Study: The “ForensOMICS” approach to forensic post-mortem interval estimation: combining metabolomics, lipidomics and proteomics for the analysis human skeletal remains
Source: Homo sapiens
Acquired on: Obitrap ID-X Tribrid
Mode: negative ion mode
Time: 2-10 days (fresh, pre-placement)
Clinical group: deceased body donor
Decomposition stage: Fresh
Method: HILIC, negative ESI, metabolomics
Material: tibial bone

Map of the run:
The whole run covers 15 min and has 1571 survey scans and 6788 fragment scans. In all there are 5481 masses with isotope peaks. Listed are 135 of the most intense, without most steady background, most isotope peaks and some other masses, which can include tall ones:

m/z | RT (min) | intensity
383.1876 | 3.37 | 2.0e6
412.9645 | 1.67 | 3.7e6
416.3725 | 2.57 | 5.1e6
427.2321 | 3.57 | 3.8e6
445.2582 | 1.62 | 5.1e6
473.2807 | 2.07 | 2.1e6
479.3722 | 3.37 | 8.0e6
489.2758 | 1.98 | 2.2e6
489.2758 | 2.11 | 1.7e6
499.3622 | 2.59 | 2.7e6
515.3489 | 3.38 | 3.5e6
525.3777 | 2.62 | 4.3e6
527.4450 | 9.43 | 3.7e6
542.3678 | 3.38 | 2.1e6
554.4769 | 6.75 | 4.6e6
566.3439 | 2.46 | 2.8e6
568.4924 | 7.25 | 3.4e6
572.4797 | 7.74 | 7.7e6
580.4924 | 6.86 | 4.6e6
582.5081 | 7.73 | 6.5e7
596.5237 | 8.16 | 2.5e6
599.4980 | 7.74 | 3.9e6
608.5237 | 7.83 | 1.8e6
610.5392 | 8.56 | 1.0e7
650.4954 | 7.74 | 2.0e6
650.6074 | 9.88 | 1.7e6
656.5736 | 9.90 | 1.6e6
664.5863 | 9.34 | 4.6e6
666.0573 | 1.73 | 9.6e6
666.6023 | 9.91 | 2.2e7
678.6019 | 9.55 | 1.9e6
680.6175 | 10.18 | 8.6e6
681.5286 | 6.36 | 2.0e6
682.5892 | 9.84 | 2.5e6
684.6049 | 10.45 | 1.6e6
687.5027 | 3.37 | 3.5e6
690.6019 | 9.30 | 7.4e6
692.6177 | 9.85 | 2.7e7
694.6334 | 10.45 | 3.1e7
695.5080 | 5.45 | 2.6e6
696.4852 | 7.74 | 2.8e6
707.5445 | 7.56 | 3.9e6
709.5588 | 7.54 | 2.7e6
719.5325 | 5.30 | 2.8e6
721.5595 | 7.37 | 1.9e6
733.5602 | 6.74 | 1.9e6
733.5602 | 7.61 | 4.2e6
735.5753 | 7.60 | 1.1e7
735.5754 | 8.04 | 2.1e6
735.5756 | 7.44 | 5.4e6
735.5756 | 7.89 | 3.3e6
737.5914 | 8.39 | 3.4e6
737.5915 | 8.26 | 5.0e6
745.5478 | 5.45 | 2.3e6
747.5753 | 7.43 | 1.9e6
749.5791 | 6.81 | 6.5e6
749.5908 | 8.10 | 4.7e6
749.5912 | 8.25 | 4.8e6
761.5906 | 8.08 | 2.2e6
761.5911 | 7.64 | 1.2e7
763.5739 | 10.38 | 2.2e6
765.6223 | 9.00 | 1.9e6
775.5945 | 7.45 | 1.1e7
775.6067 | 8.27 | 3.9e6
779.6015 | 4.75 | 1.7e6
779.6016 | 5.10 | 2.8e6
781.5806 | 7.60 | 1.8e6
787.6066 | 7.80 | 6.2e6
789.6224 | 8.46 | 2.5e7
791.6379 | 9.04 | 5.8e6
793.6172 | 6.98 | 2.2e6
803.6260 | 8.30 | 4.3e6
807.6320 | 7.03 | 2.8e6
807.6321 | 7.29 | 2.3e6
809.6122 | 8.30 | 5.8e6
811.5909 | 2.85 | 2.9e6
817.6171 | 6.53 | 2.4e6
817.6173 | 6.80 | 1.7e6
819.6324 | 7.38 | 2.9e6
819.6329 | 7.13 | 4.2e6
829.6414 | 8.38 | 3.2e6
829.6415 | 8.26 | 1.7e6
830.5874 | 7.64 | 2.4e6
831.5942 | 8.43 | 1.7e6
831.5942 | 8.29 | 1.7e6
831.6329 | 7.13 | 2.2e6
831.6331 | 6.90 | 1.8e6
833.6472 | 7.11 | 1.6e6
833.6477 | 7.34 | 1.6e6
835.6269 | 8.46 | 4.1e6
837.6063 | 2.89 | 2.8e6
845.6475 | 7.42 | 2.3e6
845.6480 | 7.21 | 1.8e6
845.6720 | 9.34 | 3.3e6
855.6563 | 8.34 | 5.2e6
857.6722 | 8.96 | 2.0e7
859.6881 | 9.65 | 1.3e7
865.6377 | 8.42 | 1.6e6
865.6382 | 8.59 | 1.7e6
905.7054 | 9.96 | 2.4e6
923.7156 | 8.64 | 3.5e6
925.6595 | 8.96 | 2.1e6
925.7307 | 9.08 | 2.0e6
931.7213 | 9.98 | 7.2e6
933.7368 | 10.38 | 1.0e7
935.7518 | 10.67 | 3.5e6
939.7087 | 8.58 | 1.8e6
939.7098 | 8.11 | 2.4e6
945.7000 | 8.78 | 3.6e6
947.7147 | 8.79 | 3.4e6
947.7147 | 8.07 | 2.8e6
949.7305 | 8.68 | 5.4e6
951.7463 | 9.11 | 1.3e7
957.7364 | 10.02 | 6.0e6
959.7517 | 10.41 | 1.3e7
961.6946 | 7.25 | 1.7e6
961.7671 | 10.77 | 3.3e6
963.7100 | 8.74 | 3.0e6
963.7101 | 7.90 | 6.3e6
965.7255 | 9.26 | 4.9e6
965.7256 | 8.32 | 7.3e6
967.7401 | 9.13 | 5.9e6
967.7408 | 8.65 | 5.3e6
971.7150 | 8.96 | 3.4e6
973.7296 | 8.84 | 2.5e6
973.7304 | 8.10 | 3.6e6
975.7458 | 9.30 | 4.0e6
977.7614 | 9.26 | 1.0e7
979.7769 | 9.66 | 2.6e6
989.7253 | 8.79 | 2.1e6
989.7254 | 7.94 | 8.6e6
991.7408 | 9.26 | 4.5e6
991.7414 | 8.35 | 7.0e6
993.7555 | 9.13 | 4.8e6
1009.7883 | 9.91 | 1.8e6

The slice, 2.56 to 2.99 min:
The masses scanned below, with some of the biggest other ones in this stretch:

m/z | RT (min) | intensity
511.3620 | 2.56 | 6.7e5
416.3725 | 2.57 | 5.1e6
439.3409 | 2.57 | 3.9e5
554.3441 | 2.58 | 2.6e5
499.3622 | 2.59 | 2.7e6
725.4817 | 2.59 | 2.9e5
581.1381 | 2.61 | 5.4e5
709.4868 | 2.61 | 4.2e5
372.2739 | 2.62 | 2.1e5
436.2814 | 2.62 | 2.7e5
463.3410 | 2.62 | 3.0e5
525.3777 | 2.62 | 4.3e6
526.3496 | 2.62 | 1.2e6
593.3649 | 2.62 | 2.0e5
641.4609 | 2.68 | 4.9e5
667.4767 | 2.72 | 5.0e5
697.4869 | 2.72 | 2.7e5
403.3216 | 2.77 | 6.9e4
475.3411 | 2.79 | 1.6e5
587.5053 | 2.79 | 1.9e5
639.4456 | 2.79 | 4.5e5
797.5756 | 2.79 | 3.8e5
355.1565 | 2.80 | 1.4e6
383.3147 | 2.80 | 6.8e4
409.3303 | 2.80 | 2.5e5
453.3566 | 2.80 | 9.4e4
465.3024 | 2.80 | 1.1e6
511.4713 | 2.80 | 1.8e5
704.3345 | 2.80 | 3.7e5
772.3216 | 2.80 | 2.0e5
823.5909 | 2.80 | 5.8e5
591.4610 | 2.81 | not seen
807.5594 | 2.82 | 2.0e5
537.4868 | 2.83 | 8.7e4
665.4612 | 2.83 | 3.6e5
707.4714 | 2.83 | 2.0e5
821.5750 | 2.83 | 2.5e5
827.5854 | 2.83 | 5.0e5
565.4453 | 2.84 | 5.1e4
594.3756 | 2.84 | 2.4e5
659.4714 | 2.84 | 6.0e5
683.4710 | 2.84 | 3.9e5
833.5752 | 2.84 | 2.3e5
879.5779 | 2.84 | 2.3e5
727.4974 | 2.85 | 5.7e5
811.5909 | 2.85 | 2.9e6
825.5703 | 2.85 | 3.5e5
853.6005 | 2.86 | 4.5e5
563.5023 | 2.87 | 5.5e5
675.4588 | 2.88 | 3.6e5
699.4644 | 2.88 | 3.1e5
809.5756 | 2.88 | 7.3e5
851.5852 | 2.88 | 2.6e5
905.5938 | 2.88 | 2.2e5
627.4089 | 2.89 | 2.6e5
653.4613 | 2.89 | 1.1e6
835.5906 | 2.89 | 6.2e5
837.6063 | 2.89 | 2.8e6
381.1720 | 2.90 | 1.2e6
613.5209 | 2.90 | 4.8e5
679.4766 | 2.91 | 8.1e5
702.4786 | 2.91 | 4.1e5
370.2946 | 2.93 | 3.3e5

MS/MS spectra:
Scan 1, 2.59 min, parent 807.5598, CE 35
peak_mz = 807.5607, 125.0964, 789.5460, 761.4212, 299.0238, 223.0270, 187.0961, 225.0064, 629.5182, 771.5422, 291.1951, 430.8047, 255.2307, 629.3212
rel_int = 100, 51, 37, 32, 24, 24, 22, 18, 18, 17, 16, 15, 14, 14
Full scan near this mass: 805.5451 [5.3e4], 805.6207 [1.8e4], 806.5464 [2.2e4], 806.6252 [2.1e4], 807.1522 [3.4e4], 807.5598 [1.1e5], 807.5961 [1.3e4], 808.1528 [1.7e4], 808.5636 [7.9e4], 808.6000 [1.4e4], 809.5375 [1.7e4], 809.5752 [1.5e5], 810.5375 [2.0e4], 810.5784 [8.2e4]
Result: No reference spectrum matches. Formula: undetermined. Precursor loses H2O to 789.5460, 2 H2O to 771.5422.

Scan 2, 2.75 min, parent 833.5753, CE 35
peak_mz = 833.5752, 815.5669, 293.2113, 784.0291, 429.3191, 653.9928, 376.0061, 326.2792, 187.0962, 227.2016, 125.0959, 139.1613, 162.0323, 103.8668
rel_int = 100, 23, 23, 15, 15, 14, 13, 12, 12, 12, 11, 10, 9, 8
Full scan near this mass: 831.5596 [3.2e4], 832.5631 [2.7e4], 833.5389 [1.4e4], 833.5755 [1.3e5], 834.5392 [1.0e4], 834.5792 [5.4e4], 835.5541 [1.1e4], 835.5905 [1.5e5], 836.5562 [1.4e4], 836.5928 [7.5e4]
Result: C46H82NaO11-; most likely C46H84O11 as [M+Na-2H]-. No structure assigned. This ion alone may not settle the call. (p = 0.76).
Peak formulas, by exact mass:
  m/z 833.5752 C46H82NaO11- precursor
  m/z 815.5669 C46H80NaO10- loss of H2O
  m/z 227.2016 C14H27O2-
  m/z 125.0959 C8H13O-

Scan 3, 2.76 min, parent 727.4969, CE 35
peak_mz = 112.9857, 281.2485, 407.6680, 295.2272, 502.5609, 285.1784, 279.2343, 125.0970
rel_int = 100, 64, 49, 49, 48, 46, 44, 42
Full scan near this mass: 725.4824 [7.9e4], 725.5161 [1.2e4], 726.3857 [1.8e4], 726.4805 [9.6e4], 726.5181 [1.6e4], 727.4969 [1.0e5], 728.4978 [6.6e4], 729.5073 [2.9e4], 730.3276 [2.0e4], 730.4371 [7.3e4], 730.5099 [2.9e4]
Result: Tentative composition C40H71O11-. This ion alone may not settle the call. Much of the strong signal is not assigned to this ion.

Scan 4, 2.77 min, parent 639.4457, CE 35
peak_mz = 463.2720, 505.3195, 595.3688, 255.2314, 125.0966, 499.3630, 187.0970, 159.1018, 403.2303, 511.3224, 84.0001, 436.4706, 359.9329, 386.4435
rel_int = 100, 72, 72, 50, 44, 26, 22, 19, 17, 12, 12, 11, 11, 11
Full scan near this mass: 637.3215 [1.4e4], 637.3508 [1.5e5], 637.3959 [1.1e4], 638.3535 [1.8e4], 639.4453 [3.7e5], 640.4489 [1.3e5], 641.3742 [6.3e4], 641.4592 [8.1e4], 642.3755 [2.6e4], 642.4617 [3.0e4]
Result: Composition C36H63O9-; not identified further. This scan alone may not settle the call. Much of the strong signal is not assigned to this ion.

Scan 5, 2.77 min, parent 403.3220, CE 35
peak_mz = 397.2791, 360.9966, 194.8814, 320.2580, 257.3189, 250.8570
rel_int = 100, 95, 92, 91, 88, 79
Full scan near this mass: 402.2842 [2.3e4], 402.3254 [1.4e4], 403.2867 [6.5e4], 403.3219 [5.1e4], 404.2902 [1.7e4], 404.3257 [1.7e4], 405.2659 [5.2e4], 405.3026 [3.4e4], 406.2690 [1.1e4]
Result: Tentative composition C26H43O3-. This ion alone may not settle the call. Much of the strong signal is not assigned to this ion. The spectrum may be mixed.

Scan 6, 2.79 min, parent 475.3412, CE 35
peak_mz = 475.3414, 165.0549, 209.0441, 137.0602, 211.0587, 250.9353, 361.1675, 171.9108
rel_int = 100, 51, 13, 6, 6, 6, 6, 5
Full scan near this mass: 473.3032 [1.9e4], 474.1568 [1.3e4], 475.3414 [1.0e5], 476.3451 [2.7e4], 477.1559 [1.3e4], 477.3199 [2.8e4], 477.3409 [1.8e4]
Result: Composition C29H47O5-; not identified further. (p = 0.99).
Peak formulas, by exact mass:
  m/z 475.3414 C29H47O5- precursor
  m/z 211.0587 C10H11O5-
  m/z 209.0441 C10H9O5-
  m/z 165.0549 C9H9O3-
  m/z 137.0602 C8H9O2-

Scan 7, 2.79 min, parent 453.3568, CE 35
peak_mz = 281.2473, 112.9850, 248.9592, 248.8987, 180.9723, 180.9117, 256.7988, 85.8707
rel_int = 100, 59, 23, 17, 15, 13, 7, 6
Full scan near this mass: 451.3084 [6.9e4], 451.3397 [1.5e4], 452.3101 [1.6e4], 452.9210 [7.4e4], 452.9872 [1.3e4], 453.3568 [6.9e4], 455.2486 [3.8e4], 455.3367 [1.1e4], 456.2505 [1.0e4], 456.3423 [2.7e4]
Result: Tentative composition C27H49O5-. This ion alone may not settle the call. Much of the strong signal is not assigned to this ion. The spectrum may be mixed.

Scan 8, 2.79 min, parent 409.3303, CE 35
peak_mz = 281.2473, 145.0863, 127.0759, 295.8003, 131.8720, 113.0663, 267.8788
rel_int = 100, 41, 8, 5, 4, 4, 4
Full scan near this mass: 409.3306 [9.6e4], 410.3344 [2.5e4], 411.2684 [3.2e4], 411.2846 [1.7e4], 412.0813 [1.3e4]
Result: C25H45O4-; most likely C25H46O4 as [M-H]-. No structure assigned. (p = 0.99).
Peak formulas, by exact mass:
  m/z 281.2473 C18H33O2- loss of C7H12O2
  m/z 145.0863 C7H13O3-
  m/z 127.0759 C7H11O2-

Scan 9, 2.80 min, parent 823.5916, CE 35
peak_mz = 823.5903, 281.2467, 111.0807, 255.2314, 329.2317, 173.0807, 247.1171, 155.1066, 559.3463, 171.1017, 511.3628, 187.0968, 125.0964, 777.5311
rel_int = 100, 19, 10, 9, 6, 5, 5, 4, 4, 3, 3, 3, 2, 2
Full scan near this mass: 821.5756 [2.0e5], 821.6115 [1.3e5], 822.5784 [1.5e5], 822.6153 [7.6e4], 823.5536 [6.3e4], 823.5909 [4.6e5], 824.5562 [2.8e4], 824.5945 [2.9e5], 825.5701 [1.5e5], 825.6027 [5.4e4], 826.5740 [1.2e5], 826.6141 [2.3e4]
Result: C47H83O11-; most likely C47H84O11 as [M-H]-. No structure assigned. (p = 0.82).
Peak formulas, by exact mass:
  m/z 823.5903 C47H83O11- precursor
  m/z 559.3463 C29H51O10-
  m/z 511.3628 C29H51O7-
  m/z 329.2317 C18H33O5-
  m/z 281.2467 C18H33O2-
  m/z 255.2314 C16H31O2-
  m/z 247.1171 C11H19O6-
  m/z 187.0968 C9H15O4-
  m/z 173.0807 C8H13O4-
  m/z 171.1017 C9H15O3-
  m/z 155.1066 C9H15O2-
  m/z 125.0964 C8H13O-
  m/z 111.0807 C7H11O-

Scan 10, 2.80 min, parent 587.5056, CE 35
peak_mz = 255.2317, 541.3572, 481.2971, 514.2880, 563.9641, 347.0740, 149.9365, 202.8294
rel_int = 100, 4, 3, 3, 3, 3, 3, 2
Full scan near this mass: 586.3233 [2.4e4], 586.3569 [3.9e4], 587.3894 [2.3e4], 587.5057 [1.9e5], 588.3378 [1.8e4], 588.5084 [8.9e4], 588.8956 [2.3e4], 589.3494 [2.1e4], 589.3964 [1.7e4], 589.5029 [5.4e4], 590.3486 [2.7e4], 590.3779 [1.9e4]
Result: C38H67O4-; most likely C38H68O4 as [M-H]-. No structure assigned. (p = 0.70).
Peak formulas, by exact mass:
  m/z 255.2317 C16H31O2-
Candidates for C38H68O4 [M-H]-, with the chance of each:
  0.29 9-hexadecanoyloxydocosa-10,13,16-trienoic acid, CCCCCC=CCC=CCC=CC(CCCCCCCC(=O)O)OC(=O)CCCCCCCCCCCCCCC
  0.71 other

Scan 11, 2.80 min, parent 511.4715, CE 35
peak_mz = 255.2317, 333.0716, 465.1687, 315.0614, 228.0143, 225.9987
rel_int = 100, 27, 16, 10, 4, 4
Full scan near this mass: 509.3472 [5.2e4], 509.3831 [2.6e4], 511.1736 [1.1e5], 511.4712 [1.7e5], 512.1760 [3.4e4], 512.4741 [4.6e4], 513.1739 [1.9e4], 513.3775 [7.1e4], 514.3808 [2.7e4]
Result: Composition C32H63O4-; not identified further. (p = 0.97).
Peak formulas, by exact mass:
  m/z 255.2317 C16H31O2-

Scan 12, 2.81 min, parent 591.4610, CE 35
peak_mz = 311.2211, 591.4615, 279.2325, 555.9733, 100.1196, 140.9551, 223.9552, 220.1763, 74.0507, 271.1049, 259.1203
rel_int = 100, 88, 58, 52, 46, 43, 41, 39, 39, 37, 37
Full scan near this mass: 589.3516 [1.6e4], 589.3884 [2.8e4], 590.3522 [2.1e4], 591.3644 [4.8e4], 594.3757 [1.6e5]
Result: Tentative composition C36H63O6-.

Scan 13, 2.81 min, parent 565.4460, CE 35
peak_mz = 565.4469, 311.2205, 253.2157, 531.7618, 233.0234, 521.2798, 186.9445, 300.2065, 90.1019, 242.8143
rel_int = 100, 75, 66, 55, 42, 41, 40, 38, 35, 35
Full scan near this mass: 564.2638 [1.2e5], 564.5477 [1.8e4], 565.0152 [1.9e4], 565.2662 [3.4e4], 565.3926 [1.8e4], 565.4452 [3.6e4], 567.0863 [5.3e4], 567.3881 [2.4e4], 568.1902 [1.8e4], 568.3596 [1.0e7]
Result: Tentative composition C34H61O6-. This scan alone may not settle the call. The spectrum may be mixed.

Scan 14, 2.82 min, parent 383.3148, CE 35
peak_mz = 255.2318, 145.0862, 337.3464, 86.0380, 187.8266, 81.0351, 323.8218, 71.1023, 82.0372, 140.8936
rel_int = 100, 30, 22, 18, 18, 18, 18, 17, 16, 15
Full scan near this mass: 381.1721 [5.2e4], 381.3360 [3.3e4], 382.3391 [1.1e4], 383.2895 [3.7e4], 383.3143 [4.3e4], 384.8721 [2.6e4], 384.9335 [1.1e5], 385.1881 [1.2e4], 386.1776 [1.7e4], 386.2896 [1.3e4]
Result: Tentative composition C23H43O4-. (p = 0.62).
Peak formulas, by exact mass:
  m/z 255.2318 C16H31O2- loss of C7H12O2
  m/z 145.0862 C7H13O3-
  m/z 81.0351 C5H5O-

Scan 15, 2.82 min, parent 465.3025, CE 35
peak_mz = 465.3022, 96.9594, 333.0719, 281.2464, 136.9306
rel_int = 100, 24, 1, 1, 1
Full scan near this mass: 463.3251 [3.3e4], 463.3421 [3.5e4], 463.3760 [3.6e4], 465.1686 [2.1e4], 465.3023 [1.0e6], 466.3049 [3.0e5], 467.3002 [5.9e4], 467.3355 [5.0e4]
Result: C27H45O4S-; most likely C27H46O4S as [M-H]-. No structure assigned. (p = 0.87).
Peak formulas, by exact mass:
  m/z 465.3022 C27H45O4S- precursor
  m/z 96.9594 HO4S-
Candidates for C27H46O4S [M-H]-, with the chance of each:
  0.32 cholesterol sulfate, CC(C)CCCC(C)C1CCC2C3CC=C4CC(OS(=O)(=O)O)CCC4(C)C3CCC12C
  0.09 CC(C)CCCC(C)C1CCC2C3CC=C4C(OS(=O)(=O)O)CCCC4(C)C3CCC12C
  0.09 CC(C)CCCC(C)C1CCC2C3CC=C4CCCC(OS(=O)(=O)O)C4(C)C3CCC12C
  0.09 CC(CCC(C)(C)C)C1CCC2C3CC=C4CC(OS(=O)(=O)O)CCC4(C)C3CCC12C
  0.07 CC(C)CCCC(C)C1CC2C3CC=C4CC(OS(=O)(=O)O)CCC4(C)C3CCC2(C)C1
  0.34 other

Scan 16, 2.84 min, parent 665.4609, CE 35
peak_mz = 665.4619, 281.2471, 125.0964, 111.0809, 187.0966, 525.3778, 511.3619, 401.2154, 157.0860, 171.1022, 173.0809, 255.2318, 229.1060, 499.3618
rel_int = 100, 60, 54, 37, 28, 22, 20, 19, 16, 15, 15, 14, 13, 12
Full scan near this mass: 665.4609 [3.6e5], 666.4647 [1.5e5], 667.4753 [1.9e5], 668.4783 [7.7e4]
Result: Tentative composition C38H65O9-.
Peak formulas, by exact mass:
  m/z 665.4619 C38H65O9- precursor
  m/z 525.3778 C30H53O7- loss of C8H12O2
  m/z 511.3619 C29H51O7- loss of C9H14O2
  m/z 499.3618 C28H51O7- loss of C10H14O2
  m/z 401.2154 C20H33O8-
  m/z 281.2471 C18H33O2-
  m/z 255.2318 C16H31O2-
  m/z 229.1060 C11H17O5-
  m/z 187.0966 C9H15O4-
  m/z 173.0809 C8H13O4-
  m/z 171.1022 C9H15O3-
  m/z 157.0860 C8H13O3-
  m/z 125.0964 C8H13O-
  m/z 111.0809 C7H11O-

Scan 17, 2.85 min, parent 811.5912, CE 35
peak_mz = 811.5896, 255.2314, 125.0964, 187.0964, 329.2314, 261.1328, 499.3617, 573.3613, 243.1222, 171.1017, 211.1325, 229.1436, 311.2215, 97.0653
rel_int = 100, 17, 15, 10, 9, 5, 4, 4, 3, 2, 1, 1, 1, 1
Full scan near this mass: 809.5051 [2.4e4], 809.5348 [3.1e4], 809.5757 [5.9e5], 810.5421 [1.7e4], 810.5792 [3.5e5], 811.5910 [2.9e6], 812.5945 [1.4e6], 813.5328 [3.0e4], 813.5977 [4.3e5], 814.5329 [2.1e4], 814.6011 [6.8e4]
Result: Appears at about the same time as scan 2, and together they fit one molecule, C46H84O11, as [M+Na-2H]- there and [M-H]- here. So this ion is probably C46H83O11-.
Peak formulas, by exact mass:
  m/z 811.5896 C46H83O11- precursor
  m/z 573.3613 C30H53O10-
  m/z 499.3617 C28H51O7-
  m/z 329.2314 C18H33O5-
  m/z 311.2215 C18H31O4-
  m/z 261.1328 C12H21O6-
  m/z 255.2314 C16H31O2-
  m/z 243.1222 C12H19O5-
  m/z 229.1436 C12H21O4-
  m/z 211.1325 C12H19O3-
  m/z 187.0964 C9H15O4-
  m/z 171.1017 C9H15O3-
  m/z 125.0964 C8H13O-
  m/z 97.0653 C6H9O-

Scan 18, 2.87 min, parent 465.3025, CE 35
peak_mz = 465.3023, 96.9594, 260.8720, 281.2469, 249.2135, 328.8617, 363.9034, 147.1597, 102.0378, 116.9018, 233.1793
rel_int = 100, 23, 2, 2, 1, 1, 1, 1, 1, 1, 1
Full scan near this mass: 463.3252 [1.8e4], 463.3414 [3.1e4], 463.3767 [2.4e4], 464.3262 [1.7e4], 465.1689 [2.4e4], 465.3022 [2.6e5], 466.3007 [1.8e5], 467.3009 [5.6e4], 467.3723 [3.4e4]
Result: [M-H]- of C27H46O4S; best candidate, uncertain: cholesterol sulfate, CC(C)CCCC(C)C1CCC2C3CC=C4CC(OS(=O)(=O)O)CCC4(C)C3CCC12C. (p = 0.56). Likely class: Steroids and steroid derivatives.
Peak formulas, by exact mass:
  m/z 465.3023 C27H45O4S- precursor
  m/z 281.2469 C18H33O2- loss of C9H12O2S
  m/z 96.9594 HO4S-
Candidates for C27H46O4S [M-H]-, with the chance of each:
  0.56 cholesterol sulfate, CC(C)CCCC(C)C1CCC2C3CC=C4CC(OS(=O)(=O)O)CCC4(C)C3CCC12C
  0.44 other

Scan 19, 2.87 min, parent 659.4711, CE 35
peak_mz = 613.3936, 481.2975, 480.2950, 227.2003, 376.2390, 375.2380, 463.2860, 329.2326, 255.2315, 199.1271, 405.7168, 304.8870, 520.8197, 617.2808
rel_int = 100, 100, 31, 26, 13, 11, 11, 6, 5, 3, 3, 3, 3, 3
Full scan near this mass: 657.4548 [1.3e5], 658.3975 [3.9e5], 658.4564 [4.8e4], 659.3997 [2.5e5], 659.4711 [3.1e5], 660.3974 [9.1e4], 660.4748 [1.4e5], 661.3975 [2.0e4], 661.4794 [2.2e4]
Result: Tentative composition C36H67O10-. (p = 0.58).
Peak formulas, by exact mass:
  m/z 481.2975 C23H45O10- loss of C13H22
  m/z 463.2860 C23H43O9- loss of C13H24O
  m/z 375.2380 C19H35O7-
  m/z 329.2326 C18H33O5-
  m/z 255.2315 C16H31O2-
  m/z 227.2003 C14H27O2-

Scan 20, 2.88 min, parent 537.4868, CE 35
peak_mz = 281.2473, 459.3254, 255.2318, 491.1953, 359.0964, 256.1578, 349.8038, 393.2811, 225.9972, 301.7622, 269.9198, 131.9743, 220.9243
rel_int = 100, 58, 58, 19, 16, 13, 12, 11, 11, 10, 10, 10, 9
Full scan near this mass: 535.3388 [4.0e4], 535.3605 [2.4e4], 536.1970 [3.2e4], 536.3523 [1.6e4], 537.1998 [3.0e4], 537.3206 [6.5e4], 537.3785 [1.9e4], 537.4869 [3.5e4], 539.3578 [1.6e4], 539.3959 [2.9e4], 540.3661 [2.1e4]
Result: Composition C34H65O4-; not identified further. This scan alone may not settle the call. (p = 0.97) The spectrum may be mixed.
Peak formulas, by exact mass:
  m/z 281.2473 C18H33O2-
  m/z 255.2318 C16H31O2-

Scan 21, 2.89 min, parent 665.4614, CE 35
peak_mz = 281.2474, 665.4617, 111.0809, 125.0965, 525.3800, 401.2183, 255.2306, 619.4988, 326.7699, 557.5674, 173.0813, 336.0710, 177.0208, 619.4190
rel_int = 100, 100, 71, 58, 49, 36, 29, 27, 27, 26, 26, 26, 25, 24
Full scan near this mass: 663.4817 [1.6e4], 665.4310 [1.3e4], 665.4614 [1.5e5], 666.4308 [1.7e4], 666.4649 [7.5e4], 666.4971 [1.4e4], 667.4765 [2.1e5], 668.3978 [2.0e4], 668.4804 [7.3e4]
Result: Tentative composition C38H65O9-.
Peak formulas, by exact mass:
  m/z 665.4617 C38H65O9- precursor
  m/z 619.4190 C36H59O8- loss of C2H6O
  m/z 525.3800 C30H53O7- loss of C8H12O2
  m/z 401.2183 C20H33O8-
  m/z 281.2474 C18H33O2-
  m/z 255.2306 C16H31O2-
  m/z 173.0813 C8H13O4-
  m/z 125.0965 C8H13O-
  m/z 111.0809 C7H11O-

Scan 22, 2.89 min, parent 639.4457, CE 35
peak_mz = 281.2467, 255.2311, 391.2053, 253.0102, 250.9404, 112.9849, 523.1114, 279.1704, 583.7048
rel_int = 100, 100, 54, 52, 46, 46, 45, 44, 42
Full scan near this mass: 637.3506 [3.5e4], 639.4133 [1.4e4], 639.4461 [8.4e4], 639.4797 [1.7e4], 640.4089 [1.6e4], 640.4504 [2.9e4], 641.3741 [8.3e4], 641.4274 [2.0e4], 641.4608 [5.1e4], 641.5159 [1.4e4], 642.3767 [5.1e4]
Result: Composition C36H63O9-; not identified further. This scan alone may not settle the call. Much of the strong signal is not assigned to this ion.

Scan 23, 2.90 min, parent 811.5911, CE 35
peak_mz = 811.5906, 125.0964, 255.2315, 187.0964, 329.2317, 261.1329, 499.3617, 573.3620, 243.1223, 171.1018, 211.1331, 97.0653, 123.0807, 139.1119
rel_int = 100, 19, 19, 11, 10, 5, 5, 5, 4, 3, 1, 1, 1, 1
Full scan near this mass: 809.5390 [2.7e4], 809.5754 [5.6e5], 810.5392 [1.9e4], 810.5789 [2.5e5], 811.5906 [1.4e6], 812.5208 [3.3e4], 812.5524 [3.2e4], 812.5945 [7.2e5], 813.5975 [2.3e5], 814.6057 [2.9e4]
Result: Comes out with scan 2, and the two masses fit one molecule, C46H84O11, as [M+Na-2H]- there and [M-H]- here. That would make the ion C46H83O11-.
Peak formulas, by exact mass:
  m/z 811.5906 C46H83O11- precursor
  m/z 573.3620 C30H53O10-
  m/z 499.3617 C28H51O7-
  m/z 329.2317 C18H33O5-
  m/z 261.1329 C12H21O6-
  m/z 255.2315 C16H31O2-
  m/z 243.1223 C12H19O5-
  m/z 211.1331 C12H19O3-
  m/z 187.0964 C9H15O4-
  m/z 171.1018 C9H15O3-
  m/z 139.1119 C9H15O-
  m/z 125.0964 C8H13O-
  m/z 123.0807 C8H11O-
  m/z 97.0653 C6H9O-

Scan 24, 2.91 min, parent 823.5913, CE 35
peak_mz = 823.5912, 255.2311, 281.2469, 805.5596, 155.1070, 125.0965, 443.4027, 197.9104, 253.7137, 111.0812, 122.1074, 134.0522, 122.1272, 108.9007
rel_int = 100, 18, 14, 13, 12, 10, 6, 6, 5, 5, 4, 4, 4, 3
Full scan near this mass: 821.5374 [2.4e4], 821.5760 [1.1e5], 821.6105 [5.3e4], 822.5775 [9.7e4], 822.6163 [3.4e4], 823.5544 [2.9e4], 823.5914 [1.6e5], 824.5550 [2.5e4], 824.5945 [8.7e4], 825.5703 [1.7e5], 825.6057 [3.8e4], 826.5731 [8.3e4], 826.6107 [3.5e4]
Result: C47H83O11-; most likely C47H84O11 as [M-H]-. No structure assigned. This scan alone may not settle the call. (p = 0.78).
Peak formulas, by exact mass:
  m/z 823.5912 C47H83O11- precursor
  m/z 281.2469 C18H33O2-
  m/z 255.2311 C16H31O2-
  m/z 155.1070 C9H15O2-
  m/z 125.0965 C8H13O-
  m/z 111.0812 C7H11O-

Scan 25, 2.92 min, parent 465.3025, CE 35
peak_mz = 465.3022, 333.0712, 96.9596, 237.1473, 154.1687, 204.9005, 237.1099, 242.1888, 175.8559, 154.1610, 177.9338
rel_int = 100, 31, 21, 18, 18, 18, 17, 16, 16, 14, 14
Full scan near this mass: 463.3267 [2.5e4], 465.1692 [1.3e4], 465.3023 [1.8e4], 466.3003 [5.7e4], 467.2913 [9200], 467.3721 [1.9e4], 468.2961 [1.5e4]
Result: Composition C27H45O4S-; not identified further. This scan alone may not settle the call.

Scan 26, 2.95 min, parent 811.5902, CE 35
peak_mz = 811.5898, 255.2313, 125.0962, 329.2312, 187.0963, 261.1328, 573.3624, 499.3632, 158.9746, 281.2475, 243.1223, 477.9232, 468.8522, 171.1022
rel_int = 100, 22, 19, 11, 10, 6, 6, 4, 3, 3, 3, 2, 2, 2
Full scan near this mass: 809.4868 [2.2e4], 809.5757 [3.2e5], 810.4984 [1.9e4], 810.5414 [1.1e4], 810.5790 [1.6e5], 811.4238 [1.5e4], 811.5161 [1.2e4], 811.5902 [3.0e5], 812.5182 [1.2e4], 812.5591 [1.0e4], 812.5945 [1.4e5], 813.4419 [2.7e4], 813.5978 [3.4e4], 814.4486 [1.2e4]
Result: Appears at about the same time as scan 2, and together they fit one molecule, C46H84O11, as [M+Na-2H]- there and [M-H]- here. So this ion is probably C46H83O11-.
Peak formulas, by exact mass:
  m/z 811.5898 C46H83O11- precursor
  m/z 573.3624 C30H53O10-
  m/z 499.3632 C28H51O7-
  m/z 329.2312 C18H33O5-
  m/z 281.2475 C18H33O2-
  m/z 261.1328 C12H21O6-
  m/z 255.2313 C16H31O2-
  m/z 243.1223 C12H19O5-
  m/z 187.0963 C9H15O4-
  m/z 171.1022 C9H15O3-
  m/z 125.0962 C8H13O-

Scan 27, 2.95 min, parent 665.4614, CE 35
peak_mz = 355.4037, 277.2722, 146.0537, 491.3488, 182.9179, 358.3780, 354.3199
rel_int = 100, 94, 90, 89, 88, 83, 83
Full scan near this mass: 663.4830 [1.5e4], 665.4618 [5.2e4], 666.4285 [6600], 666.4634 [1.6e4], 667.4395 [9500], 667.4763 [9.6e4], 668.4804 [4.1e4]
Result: Tentative composition C38H65O9-. This scan alone may not settle the call. Much of the strong signal is not assigned to this ion.

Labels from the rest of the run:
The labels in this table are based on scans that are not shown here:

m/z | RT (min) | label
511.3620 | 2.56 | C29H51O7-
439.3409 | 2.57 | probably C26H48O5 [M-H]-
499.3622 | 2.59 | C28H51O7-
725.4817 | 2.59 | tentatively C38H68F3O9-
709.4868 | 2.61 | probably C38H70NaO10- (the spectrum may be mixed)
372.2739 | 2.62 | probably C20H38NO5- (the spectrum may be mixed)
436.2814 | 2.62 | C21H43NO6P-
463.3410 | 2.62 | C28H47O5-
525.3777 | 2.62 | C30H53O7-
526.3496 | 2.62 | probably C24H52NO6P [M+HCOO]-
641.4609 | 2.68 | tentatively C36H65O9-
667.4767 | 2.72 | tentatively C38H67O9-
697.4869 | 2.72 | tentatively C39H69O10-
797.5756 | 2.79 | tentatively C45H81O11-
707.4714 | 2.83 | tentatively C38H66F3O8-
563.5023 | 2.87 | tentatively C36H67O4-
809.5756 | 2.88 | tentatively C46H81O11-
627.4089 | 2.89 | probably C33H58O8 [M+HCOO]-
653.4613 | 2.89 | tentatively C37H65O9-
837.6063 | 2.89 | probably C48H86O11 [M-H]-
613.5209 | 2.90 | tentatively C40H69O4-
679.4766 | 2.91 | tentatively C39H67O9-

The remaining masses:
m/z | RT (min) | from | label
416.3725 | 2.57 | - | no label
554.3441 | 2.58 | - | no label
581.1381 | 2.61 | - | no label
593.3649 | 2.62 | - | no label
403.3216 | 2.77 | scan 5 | tentatively C26H43O3- (the spectrum may be mixed)
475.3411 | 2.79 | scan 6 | C29H47O5-
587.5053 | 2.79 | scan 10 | probably C38H68O4 [M-H]-
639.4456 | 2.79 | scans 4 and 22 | probably C36H63O9- (the spectrum may be mixed)
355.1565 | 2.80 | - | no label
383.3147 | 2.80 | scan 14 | tentatively C23H43O4-
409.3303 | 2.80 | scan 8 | probably C25H46O4 [M-H]-
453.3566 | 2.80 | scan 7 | tentatively C27H49O5- (the spectrum may be mixed)
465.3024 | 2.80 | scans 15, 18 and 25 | tentatively cholesterol sulfate, C27H46O4S [M-H]-
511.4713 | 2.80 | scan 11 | C32H63O4-
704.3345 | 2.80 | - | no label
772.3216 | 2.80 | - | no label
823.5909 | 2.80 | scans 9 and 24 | probably C47H84O11 [M-H]-
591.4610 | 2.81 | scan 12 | tentatively C36H63O6- (not in the survey scan, so doubtful)
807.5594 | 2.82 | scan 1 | no label
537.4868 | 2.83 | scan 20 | probably C34H65O4- (the spectrum may be mixed)
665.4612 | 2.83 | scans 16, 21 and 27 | tentatively C38H65O9-
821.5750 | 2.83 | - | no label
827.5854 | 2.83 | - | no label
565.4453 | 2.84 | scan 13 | tentatively C34H61O6- (the spectrum may be mixed)
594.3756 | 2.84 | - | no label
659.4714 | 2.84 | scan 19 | tentatively C36H67O10-
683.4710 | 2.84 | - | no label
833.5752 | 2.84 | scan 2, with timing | probably [M+Na-2H]- of the molecule that gives 811.5909 (C46H84O11)
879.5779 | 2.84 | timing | probably [M-H+HCOONa]- of the molecule that gives 811.5909 (C46H84O11)
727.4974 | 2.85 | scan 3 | tentatively C40H71O11- (the spectrum may be mixed)
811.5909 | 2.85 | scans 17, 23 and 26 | probably C46H84O11 [M-H]-
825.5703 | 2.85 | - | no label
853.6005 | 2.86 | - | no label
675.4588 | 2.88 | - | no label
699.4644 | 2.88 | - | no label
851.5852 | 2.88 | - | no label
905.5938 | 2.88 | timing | probably [M-H+HCOONa]- of the molecule that gives 837.6063 (C48H86O11)
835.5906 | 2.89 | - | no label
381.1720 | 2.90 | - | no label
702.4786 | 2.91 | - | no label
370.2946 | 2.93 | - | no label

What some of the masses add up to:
- At 2.85 min, 3 masses probably come from one molecule, C46H84O11: 811.5909 [M-H]-, 833.5752 [M+Na-2H]- and 879.5779 [M-H+HCOONa]-.
- At 2.89 min, 2 masses probably come from one molecule, C48H86O11: 837.6063 [M-H]- and 905.5938 [M-H+HCOONa]-.